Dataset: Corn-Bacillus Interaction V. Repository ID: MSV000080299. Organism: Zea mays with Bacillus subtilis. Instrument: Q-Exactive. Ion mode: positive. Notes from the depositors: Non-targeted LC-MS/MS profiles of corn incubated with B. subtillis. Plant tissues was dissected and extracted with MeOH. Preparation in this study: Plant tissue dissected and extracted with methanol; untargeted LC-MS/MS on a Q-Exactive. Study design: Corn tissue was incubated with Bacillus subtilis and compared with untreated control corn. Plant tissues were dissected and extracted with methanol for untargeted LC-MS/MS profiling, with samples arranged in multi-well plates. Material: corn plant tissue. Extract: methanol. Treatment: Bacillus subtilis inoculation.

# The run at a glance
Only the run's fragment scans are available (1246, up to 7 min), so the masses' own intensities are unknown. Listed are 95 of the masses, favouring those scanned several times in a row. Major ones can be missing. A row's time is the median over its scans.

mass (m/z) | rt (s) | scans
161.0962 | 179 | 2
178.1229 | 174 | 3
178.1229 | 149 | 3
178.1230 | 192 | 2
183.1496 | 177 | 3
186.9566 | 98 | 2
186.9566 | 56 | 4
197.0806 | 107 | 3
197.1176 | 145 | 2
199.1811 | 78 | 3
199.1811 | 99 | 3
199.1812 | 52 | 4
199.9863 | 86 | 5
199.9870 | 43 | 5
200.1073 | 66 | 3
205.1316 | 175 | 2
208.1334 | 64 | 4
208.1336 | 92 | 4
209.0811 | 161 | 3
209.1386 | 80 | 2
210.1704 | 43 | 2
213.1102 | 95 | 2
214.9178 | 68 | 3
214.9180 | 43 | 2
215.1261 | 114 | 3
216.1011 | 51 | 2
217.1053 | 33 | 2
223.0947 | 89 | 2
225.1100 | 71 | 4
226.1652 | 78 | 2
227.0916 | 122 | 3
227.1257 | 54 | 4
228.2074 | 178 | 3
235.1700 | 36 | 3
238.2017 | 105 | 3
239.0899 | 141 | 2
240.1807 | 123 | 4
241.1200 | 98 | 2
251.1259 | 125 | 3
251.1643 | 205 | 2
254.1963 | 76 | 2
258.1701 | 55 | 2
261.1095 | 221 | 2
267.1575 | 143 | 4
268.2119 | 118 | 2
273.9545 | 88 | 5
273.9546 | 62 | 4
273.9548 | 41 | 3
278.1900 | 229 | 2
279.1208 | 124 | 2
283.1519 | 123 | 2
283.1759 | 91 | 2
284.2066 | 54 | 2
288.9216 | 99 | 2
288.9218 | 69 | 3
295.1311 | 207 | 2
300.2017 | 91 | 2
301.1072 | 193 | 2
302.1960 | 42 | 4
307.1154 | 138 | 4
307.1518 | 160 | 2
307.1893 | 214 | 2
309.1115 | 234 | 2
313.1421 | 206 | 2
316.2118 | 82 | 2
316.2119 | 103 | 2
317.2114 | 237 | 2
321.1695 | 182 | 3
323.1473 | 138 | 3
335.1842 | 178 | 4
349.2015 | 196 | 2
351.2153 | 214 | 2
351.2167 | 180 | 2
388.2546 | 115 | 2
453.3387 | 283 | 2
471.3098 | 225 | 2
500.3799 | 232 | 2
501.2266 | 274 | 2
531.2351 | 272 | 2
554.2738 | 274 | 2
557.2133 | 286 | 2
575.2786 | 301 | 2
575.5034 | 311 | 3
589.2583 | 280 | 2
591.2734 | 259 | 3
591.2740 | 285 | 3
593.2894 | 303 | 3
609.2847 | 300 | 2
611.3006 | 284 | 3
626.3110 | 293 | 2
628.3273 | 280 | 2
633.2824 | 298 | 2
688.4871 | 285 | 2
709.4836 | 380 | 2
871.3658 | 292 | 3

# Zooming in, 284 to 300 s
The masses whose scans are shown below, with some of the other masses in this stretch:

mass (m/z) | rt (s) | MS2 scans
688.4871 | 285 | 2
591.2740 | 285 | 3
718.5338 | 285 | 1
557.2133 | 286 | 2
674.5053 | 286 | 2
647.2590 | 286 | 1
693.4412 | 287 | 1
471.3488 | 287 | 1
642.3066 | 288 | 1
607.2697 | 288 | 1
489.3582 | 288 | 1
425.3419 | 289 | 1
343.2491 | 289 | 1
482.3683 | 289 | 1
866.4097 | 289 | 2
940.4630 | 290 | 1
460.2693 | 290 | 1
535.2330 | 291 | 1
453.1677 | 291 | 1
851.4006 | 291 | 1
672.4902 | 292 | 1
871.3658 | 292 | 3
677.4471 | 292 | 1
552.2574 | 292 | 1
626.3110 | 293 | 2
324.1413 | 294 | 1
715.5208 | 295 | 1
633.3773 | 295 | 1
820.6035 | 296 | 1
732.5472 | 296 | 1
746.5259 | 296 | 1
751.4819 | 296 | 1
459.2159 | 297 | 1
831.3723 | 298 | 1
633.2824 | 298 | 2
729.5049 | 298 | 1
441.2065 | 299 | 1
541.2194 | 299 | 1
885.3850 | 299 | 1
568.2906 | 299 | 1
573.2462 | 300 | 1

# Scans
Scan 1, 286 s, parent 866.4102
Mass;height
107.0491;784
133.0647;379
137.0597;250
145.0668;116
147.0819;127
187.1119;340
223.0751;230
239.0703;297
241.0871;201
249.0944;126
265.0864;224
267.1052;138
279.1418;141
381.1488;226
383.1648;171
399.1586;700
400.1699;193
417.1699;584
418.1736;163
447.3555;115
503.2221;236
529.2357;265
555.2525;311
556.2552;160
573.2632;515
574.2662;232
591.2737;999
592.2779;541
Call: Low-mass fragments fit 137.0597 C8H9O2+, 107.0491 C7H7O+.

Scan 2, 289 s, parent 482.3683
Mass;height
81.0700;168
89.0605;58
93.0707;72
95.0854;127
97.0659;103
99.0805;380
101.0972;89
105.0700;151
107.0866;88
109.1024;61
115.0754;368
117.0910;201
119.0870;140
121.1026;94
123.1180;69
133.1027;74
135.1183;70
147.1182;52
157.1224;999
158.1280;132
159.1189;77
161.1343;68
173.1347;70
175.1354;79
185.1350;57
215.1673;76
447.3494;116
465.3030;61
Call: Ion C24H52NO8+, likely [M+NH4]+ of C24H48O8; structure open.

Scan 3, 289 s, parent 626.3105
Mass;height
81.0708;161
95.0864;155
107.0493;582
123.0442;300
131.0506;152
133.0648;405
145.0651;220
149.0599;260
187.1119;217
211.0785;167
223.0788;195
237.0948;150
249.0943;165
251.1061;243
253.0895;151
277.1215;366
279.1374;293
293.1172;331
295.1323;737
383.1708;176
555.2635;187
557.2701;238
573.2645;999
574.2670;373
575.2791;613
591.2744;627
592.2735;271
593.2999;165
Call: Candidate ion formulas, none certain: C30H48N3O9S+, score 0.08. Low-mass fragments fit 123.0442 C7H7O2+, 107.0493 C7H7O+.

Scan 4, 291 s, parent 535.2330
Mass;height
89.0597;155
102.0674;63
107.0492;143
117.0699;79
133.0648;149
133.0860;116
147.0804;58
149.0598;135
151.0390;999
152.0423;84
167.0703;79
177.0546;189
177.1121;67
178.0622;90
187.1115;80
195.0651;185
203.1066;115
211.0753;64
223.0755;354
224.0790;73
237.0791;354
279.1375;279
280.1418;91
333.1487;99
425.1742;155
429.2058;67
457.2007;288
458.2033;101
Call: Candidate ion formulas, none certain: C23H39N2O10S+, score 0.15. Low-mass fragments fit 133.0860 C6H13O3+, 117.0699 C9H9+, 107.0492 C7H7O+, 89.0597 C4H9O2+. Possible markers: 89.0597 (polyethylene glycol unit).

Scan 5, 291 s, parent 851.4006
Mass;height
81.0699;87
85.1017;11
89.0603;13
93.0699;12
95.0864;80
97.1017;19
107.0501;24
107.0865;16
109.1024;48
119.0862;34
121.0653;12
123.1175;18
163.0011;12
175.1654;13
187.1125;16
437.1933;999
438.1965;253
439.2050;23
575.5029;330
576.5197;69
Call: Best ion formula, uncertain: C48H60NaO12+.

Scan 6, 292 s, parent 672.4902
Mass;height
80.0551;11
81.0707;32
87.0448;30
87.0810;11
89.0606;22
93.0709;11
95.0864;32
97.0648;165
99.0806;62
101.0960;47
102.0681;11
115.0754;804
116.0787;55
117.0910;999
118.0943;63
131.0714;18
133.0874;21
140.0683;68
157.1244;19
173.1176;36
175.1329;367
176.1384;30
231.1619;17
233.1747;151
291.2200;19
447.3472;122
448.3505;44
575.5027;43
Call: Ion C33H70NO12+, likely [M+NH4]+ of C33H66O12; structure open.
Possible structures for C33H66O12 [M+NH4]+ (probability): CC(O)COC(C)COC(C)COC(C)COC(C)COC(C)COC(C)COC(C)COC(C)COC(C)COCC1CO1 (in silico) (0.13) | none of these (0.87)

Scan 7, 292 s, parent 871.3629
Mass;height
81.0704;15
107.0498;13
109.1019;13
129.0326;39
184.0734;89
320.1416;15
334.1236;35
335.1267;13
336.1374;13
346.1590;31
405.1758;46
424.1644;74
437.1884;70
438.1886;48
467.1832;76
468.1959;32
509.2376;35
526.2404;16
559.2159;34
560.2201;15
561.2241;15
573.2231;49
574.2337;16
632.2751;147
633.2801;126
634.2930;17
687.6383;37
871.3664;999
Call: Low-mass fragments fit 81.0704 C6H9+.

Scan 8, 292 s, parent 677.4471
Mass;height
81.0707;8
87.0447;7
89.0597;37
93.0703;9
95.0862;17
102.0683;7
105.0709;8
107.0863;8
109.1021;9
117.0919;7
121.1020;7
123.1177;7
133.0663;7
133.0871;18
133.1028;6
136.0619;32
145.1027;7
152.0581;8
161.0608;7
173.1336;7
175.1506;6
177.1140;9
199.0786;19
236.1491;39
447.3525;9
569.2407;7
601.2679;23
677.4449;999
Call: Appears at about the same time as scan 6, and the two masses fit one molecule, C33H66O12, as [M+NH4]+ there and [M+Na]+ here. So this ion is probably C33H66NaO12+.

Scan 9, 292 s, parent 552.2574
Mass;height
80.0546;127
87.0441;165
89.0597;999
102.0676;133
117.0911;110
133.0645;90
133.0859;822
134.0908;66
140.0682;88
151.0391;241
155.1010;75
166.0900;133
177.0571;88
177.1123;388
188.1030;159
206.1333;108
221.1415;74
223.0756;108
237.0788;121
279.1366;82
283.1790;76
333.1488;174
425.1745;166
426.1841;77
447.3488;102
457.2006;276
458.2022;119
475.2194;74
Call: Low-mass fragments fit 133.0859 C6H13O3+, 117.0911 C6H13O2+, 89.0597 C4H9O2+, 87.0441 C4H7O2+. Possible markers: 133.0859 (polyethylene glycol unit), 89.0597 (polyethylene glycol unit).

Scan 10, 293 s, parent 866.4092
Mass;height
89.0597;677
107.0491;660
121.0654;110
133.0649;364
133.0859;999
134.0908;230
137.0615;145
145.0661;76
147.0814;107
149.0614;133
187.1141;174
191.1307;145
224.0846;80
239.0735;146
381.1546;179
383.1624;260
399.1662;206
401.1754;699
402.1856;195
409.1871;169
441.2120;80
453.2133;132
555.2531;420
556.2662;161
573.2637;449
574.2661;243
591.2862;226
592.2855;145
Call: Low-mass fragments fit 133.0859 C6H13O3+, 107.0491 C7H7O+, 89.0597 C4H9O2+. Possible markers: 133.0859 (polyethylene glycol unit), 89.0597 (polyethylene glycol unit).

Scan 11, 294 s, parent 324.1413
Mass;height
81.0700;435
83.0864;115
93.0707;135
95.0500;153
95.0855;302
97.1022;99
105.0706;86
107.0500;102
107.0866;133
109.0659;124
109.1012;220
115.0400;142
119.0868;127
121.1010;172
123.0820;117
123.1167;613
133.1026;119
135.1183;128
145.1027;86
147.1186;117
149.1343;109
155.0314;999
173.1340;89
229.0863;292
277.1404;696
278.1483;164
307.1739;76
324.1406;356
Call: Ion C14H23NNaO6+, likely [M+Na]+ of C14H23NO6; structure open.

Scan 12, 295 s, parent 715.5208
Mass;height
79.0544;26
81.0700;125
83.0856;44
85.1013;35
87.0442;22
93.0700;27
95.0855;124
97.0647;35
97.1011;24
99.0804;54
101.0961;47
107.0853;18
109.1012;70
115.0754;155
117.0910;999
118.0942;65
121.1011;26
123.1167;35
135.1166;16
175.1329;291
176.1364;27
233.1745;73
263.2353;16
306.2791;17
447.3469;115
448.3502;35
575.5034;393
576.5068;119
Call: [M+H]+ of C36H74O13; best candidate, uncertain: PPG (12), CC(O)COC(C)COC(C)COC(C)COC(C)COC(C)COC(C)COC(C)COC(C)COC(C)COC(C)COC(C)CO.
Possible structures for C36H74O13 [M+H]+ (probability): PPG (12), CC(O)COC(C)COC(C)COC(C)COC(C)COC(C)COC(C)COC(C)COC(C)COC(C)COC(C)COC(C)CO (0.65) | none of these (0.35)

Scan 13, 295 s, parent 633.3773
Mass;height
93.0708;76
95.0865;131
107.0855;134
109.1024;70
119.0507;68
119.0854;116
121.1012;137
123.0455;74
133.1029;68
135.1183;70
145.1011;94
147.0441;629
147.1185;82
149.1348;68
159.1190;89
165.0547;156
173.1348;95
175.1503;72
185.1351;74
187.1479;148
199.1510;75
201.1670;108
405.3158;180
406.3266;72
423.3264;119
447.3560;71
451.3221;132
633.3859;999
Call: Low-mass fragments fit 145.1011 C11H13+, 121.1012 C9H13+, 119.0854 C9H11+, 107.0855 C8H11+.

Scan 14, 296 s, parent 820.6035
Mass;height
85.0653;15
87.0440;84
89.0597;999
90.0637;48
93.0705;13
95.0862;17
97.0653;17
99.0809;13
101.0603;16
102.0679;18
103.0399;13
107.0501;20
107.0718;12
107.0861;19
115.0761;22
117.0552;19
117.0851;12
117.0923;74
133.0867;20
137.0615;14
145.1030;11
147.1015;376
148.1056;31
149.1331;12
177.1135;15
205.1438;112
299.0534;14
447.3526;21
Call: Ion C40H86NO15+, likely [M+NH4]+ of C40H82O15; structure open.
Possible structures for C40H82O15 [M+NH4]+ (probability): CC(CO)OCC(C)OCC(C)OCC(C)OCC(C)OCC(C)OCC(C)OCC(C)OCC(C)OCC(C)OCC(C)OCC(C)OCCOCCO (in silico) (0.09) | CC(O)COC(C)COC(C)COC(C)COC(C)COC(C)COC(C)COC(C)COC(C)COC(C)COC(C)COC(C)COCCOCCO (in silico) (0.03) | none of these (0.88)

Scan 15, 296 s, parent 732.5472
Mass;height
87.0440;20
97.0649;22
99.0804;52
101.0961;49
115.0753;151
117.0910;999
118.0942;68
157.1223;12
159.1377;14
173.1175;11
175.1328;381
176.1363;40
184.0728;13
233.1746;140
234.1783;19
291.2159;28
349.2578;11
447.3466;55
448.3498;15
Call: Elutes with scan 12, and the two masses fit one molecule, C36H74O13, as [M+H]+ there and [M+NH4]+ here. [M+NH4]+ of C36H74O13; best candidate, uncertain: PPG (12), CC(O)COC(C)COC(C)COC(C)COC(C)COC(C)COC(C)COC(C)COC(C)COC(C)COC(C)COC(C)CO.
Possible structures for C36H74O13 [M+NH4]+ (probability): PPG (12), CC(O)COC(C)COC(C)COC(C)COC(C)COC(C)COC(C)COC(C)COC(C)COC(C)COC(C)COC(C)CO (0.68) | OCCCOCCCOCCCOCCCOCCCOCCCOCCCOCCCOCCCOCCCOCCCOCCCO (0.05) | none of these (0.27)

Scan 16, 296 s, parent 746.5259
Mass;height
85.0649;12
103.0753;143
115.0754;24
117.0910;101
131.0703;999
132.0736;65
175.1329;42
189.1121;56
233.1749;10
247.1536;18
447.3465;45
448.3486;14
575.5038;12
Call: Ion C36H76NO14+, likely [M+NH4]+ of C36H72O14; structure open.
Possible structures for C36H72O14 [M+NH4]+ (probability): CC(O)COC(C)COC(C)COC(C)COC(C)COC(C)COC(C)COC(C)COC(C)COC(C)COC(C)COC(C)C(=O)O (in silico) (0.10) | CC(O)COC(C)COC(C)COC(C)COC(C)COC(C)COC(C)COC(C)COC(C)COC(C)COC(C)COCCC(=O)O (0.05) | none of these (0.85)

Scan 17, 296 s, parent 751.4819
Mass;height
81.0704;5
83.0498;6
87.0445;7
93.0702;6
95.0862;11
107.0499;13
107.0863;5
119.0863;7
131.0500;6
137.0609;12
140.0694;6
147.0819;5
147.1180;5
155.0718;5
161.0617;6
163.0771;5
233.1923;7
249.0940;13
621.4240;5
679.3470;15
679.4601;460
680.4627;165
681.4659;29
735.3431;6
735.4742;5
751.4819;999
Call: Appears at about the same time as scan 16, and together they fit one molecule, C36H72O14, as [M+NH4]+ there and [M+Na]+ here. So this ion is probably C36H72NaO14+.

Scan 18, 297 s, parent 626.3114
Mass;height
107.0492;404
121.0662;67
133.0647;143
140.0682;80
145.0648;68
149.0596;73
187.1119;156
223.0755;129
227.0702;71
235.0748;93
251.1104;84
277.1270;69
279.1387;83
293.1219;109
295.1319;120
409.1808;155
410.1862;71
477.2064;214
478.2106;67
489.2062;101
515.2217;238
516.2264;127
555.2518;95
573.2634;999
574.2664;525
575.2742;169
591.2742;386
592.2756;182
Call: Mass differences fit H2O + NH3 to 591.2742. Low-mass fragments fit 107.0492 C7H7O+.

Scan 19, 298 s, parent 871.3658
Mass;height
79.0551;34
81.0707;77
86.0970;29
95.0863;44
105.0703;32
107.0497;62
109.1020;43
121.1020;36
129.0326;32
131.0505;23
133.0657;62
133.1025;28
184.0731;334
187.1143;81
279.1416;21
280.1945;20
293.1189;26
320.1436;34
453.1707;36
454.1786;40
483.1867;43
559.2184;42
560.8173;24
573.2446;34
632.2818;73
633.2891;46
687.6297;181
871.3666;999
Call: Low-mass fragments fit 107.0497 C7H7O+, 105.0703 C8H9+.

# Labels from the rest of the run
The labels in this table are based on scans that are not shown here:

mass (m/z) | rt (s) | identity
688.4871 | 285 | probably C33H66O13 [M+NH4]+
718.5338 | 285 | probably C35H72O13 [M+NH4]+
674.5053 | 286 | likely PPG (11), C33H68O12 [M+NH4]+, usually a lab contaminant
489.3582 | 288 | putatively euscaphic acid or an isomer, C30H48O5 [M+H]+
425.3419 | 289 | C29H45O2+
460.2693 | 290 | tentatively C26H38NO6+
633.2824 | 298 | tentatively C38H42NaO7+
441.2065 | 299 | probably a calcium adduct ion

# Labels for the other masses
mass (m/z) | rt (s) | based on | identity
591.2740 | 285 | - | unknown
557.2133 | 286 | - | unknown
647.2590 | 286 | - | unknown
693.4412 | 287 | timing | probably [M+Na]+ of the molecule that gives 688.4871 (C33H66O13)
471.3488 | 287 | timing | probably [M+H-H2O]+ of the molecule that gives 489.3582 (putatively euscaphic acid or an isomer)
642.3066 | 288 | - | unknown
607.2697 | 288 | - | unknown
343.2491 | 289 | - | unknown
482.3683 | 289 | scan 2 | probably C24H48O8 [M+NH4]+
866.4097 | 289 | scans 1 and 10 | unknown
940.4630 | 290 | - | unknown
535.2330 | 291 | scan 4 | unknown
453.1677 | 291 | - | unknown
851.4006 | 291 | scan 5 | tentatively C48H60NaO12+
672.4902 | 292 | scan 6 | probably C33H66O12 [M+NH4]+
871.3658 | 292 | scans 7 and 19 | unknown
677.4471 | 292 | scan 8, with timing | probably [M+Na]+ of the molecule that gives 672.4902 (C33H66O12)
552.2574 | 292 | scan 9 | unknown
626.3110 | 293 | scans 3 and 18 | unknown
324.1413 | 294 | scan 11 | probably C14H23NO6 [M+Na]+
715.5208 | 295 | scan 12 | tentatively PPG (12), C36H74O13 [M+H]+, usually a lab contaminant
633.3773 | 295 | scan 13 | unknown
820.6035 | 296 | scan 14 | probably C40H82O15 [M+NH4]+
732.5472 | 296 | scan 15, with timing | probably [M+NH4]+ of the molecule that gives 715.5208 (tentatively PPG (12)), usually a lab contaminant
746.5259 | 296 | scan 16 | probably C36H72O14 [M+NH4]+
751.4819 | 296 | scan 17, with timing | probably [M+Na]+ of the molecule that gives 746.5259 (C36H72O14)
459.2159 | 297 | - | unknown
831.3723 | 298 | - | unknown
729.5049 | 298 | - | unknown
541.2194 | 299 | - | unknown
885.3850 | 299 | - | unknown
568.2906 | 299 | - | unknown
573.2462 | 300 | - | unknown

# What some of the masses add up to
- At 285 s, 2 masses probably come from one molecule, C33H66O13: 688.4871 [M+NH4]+ and 693.4412 [M+Na]+.
- At 288 s, 2 masses probably come from one molecule, putatively euscaphic acid or an isomer (C30H48O5): 489.3582 [M+H]+ and 471.3488 [M+H-H2O]+.
- At 292 s, 2 masses probably come from one molecule, C33H66O12: 672.4902 [M+NH4]+ and 677.4471 [M+Na]+.
- At 295 s, 2 masses probably come from one molecule, tentatively PPG (12) (C36H74O13), usually a lab contaminant: 715.5208 [M+H]+ and 732.5472 [M+NH4]+.
- At 296 s, 2 masses probably come from one molecule, C36H72O14: 746.5259 [M+NH4]+ and 751.4819 [M+Na]+.